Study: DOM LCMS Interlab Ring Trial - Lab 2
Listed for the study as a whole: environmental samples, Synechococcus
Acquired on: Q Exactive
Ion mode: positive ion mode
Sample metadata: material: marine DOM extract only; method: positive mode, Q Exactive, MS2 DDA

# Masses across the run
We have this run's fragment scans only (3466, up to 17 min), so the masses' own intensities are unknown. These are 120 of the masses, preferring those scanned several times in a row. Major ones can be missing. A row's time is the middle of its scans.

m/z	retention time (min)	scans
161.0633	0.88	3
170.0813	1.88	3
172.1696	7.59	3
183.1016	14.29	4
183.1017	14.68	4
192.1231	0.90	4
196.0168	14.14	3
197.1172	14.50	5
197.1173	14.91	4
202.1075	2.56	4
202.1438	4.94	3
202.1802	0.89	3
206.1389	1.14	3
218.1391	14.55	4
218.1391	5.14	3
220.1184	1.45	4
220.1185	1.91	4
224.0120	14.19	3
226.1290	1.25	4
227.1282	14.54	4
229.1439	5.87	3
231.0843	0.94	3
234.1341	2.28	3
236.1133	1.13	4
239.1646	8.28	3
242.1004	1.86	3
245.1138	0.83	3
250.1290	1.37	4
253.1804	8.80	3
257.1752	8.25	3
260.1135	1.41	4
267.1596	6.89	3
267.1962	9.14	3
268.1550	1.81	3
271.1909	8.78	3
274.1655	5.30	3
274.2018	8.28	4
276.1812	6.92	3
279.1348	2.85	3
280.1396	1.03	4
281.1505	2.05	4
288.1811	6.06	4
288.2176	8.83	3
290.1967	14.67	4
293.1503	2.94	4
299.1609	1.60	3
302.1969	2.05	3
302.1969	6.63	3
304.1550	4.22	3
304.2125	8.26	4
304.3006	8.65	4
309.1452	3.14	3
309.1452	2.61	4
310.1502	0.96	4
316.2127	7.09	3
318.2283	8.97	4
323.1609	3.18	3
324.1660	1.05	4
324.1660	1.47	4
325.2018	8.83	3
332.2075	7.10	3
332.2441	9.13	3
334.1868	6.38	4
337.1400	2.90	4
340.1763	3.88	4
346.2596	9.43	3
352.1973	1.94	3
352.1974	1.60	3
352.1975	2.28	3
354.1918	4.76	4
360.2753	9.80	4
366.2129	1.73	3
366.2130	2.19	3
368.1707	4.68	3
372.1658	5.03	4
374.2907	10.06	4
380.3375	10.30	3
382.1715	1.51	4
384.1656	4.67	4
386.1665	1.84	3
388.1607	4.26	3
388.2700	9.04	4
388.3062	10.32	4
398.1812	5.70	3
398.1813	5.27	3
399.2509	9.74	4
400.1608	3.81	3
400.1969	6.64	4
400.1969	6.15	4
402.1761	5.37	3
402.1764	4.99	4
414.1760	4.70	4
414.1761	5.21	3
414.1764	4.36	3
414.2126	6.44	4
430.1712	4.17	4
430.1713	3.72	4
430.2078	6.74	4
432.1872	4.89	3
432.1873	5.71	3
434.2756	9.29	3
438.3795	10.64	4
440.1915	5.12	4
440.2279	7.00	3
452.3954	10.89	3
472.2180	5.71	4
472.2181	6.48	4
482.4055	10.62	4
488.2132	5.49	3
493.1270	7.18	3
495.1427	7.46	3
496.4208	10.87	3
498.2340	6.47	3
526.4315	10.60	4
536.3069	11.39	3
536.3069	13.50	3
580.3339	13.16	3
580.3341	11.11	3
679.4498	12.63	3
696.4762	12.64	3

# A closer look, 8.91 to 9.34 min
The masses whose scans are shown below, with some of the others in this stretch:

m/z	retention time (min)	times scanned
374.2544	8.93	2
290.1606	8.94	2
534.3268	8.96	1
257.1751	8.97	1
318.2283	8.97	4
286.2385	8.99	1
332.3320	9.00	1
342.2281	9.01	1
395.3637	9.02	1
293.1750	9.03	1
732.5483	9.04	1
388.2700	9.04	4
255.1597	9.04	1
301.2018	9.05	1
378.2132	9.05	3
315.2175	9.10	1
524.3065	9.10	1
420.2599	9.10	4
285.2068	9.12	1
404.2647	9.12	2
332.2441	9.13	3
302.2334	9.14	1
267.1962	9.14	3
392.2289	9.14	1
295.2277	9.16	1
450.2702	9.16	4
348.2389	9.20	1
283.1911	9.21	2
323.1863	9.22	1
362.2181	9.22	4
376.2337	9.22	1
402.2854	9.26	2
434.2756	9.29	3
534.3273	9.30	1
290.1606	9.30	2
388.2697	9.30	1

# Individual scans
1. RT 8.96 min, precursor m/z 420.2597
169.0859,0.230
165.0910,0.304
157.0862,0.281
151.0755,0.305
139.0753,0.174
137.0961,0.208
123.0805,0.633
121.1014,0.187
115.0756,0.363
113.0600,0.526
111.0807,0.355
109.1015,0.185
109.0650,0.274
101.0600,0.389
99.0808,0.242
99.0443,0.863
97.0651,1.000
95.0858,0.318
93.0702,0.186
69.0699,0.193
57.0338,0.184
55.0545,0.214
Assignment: Likely formula C20H34O8 ([M+NH4]+, ion C20H38NO8+).

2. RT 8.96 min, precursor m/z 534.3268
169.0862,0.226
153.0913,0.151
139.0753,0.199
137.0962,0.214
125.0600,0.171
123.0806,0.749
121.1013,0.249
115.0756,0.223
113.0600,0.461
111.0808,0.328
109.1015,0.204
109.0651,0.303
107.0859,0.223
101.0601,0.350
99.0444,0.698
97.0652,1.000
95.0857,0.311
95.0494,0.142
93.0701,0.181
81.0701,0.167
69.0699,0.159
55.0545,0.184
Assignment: By mass alone: 113.0600 C6H9O2+, 111.0808 C7H11O+, 101.0601 C5H9O2+, 99.0444 C5H7O2+, 97.0652 C6H9O+. Tentative formulas, best first: C26H48NO10+ 0.41.

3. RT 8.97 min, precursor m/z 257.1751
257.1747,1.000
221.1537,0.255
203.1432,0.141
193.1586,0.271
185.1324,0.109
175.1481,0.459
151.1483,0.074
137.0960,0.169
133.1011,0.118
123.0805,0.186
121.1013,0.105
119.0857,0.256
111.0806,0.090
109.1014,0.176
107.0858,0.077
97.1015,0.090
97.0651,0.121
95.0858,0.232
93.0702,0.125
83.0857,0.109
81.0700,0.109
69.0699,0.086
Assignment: Fragments: 221.1537 C14H21O2+, 193.1586 C13H21O+, 175.1481 C13H19+, 119.0857 C9H11+. Ion formula C14H25O4+; adduct and structure open. Likely class: Fatty Acyls.

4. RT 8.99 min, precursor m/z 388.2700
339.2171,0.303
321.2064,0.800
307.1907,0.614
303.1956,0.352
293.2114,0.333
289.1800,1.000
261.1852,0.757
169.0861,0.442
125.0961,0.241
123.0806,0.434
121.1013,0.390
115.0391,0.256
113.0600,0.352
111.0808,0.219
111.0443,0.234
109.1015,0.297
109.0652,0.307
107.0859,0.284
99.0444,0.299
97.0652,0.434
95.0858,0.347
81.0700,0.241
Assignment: Assigned ions: 321.2064 C19H29O4+, 289.1800 C18H25O3+. Likely formula C20H34O6 ([M+NH4]+, ion C20H38NO6+).

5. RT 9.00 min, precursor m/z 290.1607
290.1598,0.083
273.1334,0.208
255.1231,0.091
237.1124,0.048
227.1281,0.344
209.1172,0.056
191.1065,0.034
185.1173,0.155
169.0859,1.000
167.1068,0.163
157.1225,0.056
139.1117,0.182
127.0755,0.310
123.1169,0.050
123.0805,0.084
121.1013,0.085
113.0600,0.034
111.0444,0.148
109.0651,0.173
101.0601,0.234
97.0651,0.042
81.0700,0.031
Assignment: Ion formula C13H24NO6+; adduct and structure open.

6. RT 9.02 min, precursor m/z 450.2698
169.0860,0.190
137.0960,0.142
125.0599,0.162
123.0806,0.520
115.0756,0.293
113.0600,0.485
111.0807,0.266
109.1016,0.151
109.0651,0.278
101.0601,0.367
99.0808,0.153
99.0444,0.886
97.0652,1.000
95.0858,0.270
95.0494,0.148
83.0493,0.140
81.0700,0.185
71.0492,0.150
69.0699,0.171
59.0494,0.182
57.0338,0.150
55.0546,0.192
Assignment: Likely formula C21H36O9 ([M+NH4]+, ion C21H40NO9+).

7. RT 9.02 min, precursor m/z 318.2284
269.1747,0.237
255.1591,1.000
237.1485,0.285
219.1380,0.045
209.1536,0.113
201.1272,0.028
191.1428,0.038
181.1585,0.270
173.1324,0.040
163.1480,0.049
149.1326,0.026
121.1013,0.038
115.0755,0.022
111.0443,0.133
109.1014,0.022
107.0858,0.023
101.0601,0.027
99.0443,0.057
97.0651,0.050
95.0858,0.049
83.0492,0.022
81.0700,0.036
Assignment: Assigned ions: 269.1747 C15H25O4+, 255.1591 C14H23O4+, 237.1485 C14H21O3+, 181.1585 C12H21O+. Ion formula C16H32NO5+; adduct and structure open.

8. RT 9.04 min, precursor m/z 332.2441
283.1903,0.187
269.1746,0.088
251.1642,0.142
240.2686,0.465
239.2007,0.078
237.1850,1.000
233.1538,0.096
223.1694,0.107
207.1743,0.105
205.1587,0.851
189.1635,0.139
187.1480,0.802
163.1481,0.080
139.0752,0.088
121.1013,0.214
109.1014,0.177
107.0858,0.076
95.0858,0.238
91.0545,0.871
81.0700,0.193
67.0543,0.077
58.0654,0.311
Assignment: Ion formula C17H34NO5+; adduct and structure open.

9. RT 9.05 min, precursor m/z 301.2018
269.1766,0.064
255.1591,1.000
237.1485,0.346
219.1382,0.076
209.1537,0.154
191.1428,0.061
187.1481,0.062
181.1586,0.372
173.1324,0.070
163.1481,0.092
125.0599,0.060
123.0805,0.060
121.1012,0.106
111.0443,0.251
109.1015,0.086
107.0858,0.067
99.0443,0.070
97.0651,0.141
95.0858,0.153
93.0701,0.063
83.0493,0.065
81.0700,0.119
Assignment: Losses from the precursor: C2H6O to 255.1591. Likely formula C16H28O5 ([M+H]+, ion C16H29O5+).

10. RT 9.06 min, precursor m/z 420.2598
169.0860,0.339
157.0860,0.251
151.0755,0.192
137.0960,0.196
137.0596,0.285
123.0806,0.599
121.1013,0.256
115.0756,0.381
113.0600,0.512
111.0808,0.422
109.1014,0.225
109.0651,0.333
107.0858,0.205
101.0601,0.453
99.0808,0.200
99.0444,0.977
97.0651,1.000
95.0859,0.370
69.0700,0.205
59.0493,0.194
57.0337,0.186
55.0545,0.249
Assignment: Fragment formulas: 115.0756 C6H11O2+, 113.0600 C6H9O2+, 111.0808 C7H11O+, 101.0601 C5H9O2+, 99.0444 C5H7O2+, 97.0651 C6H9O+. Likely formula C20H34O8 ([M+NH4]+, ion C20H38NO8+).

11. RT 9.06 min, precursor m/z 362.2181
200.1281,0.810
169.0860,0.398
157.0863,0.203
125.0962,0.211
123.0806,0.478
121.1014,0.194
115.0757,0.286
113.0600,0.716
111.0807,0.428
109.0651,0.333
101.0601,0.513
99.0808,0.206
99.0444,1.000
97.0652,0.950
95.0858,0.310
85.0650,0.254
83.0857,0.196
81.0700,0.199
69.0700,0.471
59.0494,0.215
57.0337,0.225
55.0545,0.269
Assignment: Ion formula C17H32NO7+; adduct and structure open.

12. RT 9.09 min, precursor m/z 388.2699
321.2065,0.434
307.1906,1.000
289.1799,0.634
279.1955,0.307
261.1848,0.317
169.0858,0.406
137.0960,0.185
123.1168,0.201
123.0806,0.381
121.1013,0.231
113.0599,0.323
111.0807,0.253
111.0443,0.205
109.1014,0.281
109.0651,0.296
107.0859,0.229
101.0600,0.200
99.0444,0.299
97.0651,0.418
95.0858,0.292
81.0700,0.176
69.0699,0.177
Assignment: Likely formula C20H34O6 ([M+NH4]+, ion C20H38NO6+).

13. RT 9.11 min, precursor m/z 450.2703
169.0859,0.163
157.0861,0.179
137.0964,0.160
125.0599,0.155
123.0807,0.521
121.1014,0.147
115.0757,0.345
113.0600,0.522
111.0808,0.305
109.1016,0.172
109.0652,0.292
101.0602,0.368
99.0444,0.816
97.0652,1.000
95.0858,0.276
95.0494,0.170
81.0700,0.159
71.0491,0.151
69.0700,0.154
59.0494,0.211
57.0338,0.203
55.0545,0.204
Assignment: Likely formula C21H36O9 ([M+NH4]+, ion C21H40NO9+).

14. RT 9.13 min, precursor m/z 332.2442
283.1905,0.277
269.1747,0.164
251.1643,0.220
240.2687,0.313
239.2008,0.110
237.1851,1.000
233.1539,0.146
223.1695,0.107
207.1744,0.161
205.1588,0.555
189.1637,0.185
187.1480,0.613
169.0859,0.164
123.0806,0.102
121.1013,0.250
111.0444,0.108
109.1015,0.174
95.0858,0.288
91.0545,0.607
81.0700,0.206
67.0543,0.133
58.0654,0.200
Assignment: Tentative composition C17H34NO5+.

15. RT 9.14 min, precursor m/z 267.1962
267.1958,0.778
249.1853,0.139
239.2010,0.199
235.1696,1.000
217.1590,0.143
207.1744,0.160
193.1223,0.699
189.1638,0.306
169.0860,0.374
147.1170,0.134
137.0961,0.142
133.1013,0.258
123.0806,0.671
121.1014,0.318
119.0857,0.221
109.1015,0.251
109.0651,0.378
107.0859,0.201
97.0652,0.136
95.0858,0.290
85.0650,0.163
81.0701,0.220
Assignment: Peaks explained: 235.1696 C15H23O2+, 193.1223 C12H17O2+. Ion formula C16H27O3+; adduct and structure open.

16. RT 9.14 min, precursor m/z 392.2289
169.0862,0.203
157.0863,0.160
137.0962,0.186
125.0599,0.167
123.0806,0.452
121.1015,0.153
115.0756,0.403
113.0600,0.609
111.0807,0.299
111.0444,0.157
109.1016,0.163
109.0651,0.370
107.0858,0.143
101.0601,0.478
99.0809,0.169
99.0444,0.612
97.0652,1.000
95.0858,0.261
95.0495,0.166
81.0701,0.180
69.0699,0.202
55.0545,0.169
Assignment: Likely formula C18H30O8 ([M+NH4]+, ion C18H34NO8+).
Chance of each structure for C18H30O8 [M+NH4]+: CC(OCC1CO1)C(OCC1CO1)C(OCC1CO1)C(C)OCC1CO1 0.07; C(OCC(COCC1CO1)C(COCC1CO1)COCC1CO1)C1CO1 0.04; not listed 0.89

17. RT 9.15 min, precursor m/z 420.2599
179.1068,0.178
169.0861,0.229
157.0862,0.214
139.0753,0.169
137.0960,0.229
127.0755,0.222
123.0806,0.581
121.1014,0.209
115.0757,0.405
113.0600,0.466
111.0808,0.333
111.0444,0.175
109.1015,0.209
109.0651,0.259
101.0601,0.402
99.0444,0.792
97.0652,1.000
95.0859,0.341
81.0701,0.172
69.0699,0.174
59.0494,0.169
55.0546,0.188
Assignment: Likely formula C20H34O8 ([M+NH4]+, ion C20H38NO8+).

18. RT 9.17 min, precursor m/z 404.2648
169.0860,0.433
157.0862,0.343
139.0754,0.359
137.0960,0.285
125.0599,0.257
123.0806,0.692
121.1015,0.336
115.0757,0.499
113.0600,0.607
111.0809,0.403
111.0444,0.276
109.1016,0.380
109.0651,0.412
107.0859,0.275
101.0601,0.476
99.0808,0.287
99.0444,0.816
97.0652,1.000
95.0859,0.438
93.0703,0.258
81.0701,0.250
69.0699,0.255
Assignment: Fragments: 115.0757 C6H11O2+, 113.0600 C6H9O2+, 101.0601 C5H9O2+, 99.0444 C5H7O2+, 97.0652 C6H9O+, 95.0859 C7H11+. Likely formula C20H34O7 ([M+NH4]+, ion C20H38NO7+).

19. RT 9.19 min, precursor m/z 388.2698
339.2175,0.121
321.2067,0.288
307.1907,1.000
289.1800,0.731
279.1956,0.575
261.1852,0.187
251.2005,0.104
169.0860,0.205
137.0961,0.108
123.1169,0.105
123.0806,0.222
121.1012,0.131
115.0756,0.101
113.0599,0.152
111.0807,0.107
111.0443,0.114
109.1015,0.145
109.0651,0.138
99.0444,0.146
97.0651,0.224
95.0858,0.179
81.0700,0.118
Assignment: Fragments: 307.1907 C18H27O4+, 289.1800 C18H25O3+. Likely formula C20H34O6 ([M+NH4]+, ion C20H38NO6+).

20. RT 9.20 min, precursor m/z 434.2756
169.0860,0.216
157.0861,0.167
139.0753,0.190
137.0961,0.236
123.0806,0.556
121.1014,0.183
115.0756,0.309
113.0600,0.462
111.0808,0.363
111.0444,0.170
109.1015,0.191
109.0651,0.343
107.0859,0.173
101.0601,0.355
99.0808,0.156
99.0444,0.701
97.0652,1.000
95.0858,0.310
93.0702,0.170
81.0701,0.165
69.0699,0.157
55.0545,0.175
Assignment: Assigned product ions: 113.0600 C6H9O2+, 111.0808 C7H11O+, 109.0651 C7H9O+, 101.0601 C5H9O2+, 99.0444 C5H7O2+, 97.0652 C6H9O+. Likely formula C21H36O8 ([M+NH4]+, ion C21H40NO8+).

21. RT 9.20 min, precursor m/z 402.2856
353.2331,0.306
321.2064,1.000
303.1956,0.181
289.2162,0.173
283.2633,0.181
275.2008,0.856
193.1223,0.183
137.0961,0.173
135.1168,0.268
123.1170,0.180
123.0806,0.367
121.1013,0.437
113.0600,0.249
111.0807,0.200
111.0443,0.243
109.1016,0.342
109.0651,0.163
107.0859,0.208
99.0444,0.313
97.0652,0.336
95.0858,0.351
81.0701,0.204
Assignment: Fragments: 321.2064 C19H29O4+, 275.2008 C18H27O2+, 109.1016 C8H13+, 95.0858 C7H11+. Likely formula C21H36O6 ([M+NH4]+, ion C21H40NO6+).

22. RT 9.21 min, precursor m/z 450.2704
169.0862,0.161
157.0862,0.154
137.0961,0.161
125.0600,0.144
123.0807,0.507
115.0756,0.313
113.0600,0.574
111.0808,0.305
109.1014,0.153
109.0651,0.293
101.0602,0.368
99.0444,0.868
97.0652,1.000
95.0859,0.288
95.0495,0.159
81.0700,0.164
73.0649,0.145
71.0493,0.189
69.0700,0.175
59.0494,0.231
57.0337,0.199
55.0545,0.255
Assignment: Likely formula C21H36O9 ([M+NH4]+, ion C21H40NO9+).

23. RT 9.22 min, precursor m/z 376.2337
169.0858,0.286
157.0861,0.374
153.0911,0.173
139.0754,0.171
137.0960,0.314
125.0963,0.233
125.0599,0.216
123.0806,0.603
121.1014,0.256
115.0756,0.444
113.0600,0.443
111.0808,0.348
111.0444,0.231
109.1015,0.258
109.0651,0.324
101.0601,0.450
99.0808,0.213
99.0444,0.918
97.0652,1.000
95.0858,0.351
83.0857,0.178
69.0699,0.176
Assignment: Fragment formulas: 101.0601 C5H9O2+, 99.0444 C5H7O2+, 97.0652 C6H9O+. Likely formula C18H30O7 ([M+NH4]+, ion C18H34NO7+).

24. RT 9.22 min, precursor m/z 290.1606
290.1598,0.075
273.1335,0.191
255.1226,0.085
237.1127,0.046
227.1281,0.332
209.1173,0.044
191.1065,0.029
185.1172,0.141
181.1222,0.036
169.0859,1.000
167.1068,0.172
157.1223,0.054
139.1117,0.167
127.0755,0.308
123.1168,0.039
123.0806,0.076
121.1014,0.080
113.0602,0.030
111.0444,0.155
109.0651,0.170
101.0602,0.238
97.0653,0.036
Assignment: Fragment formulas: 227.1281 C12H19O4+, 169.0859 C9H13O3+. Ion formula C13H24NO6+; adduct and structure open.

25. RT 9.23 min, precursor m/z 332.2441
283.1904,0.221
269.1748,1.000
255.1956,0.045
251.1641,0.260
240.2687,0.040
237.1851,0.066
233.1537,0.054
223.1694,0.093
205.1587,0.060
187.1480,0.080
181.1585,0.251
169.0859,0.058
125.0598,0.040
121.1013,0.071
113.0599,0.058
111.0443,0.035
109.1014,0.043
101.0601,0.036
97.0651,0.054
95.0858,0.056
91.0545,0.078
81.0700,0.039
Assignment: Fragment formulas: 283.1904 C16H27O4+, 269.1748 C15H25O4+, 251.1641 C15H23O3+, 181.1585 C12H21O+. Ion formula C17H34NO5+; adduct and structure open.

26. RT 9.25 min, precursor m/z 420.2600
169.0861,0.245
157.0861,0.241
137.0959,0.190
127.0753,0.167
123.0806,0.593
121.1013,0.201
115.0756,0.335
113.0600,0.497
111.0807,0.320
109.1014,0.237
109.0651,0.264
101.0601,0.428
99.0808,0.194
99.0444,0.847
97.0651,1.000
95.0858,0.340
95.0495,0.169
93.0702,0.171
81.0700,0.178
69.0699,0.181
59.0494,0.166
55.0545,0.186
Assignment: Likely formula C20H34O8 ([M+NH4]+, ion C20H38NO8+).

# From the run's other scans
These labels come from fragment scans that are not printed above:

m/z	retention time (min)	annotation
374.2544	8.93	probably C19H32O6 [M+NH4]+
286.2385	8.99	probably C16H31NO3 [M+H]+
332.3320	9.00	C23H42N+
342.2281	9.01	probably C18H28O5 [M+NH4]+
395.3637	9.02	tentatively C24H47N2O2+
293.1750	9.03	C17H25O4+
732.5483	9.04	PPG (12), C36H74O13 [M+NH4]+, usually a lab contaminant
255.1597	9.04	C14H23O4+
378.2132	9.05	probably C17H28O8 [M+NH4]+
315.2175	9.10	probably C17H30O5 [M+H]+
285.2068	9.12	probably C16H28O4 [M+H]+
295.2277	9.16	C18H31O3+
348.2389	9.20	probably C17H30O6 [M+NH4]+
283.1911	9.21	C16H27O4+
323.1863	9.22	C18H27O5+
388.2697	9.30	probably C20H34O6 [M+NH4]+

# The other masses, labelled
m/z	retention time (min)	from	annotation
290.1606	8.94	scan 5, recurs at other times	C13H24NO6+ (perhaps background, or a peak's tail)
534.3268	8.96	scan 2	unlabelled
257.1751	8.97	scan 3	C14H25O4+
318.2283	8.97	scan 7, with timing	probably [M+NH4]+ of the molecule that gives 301.2018 (C16H28O5)
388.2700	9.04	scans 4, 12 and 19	probably C20H34O6 [M+NH4]+
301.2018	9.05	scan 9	probably C16H28O5 [M+H]+
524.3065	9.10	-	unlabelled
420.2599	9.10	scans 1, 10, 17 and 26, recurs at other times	probably C20H34O8 [M+NH4]+ (perhaps background, or a peak's tail)
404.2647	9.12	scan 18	probably C20H34O7 [M+NH4]+
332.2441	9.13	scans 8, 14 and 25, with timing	probably [M+NH4]+ of the molecule that gives 315.2175 (C17H30O5)
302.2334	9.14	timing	probably [M+NH4]+ of the molecule that gives 285.2068 (C16H28O4)
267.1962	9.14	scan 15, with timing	probably [M+H-H2O]+ of the molecule that gives 285.2068 (C16H28O4)
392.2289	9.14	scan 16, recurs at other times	probably C18H30O8 [M+NH4]+ (perhaps background, or a peak's tail)
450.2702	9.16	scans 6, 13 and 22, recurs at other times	probably C21H36O9 [M+NH4]+ (perhaps background, or a peak's tail)
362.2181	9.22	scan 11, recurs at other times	C17H32NO7+ (perhaps background, or a peak's tail)
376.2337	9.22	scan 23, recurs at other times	probably C18H30O7 [M+NH4]+ (perhaps background, or a peak's tail)
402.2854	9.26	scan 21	probably C21H36O6 [M+NH4]+
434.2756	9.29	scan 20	probably C21H36O8 [M+NH4]+
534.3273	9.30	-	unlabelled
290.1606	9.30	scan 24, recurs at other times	C13H24NO6+ (perhaps background, or a peak's tail)

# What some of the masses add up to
- At 9.05 min, 2 masses probably come from one molecule, C16H28O5: 301.2018 [M+H]+ and 318.2283 [M+NH4]+.
- At 9.10 min, 2 masses probably come from one molecule, C17H30O5: 315.2175 [M+H]+ and 332.2441 [M+NH4]+.
- At 9.12 min, 3 masses probably come from one molecule, C16H28O4: 285.2068 [M+H]+, 302.2334 [M+NH4]+ and 267.1962 [M+H-H2O]+.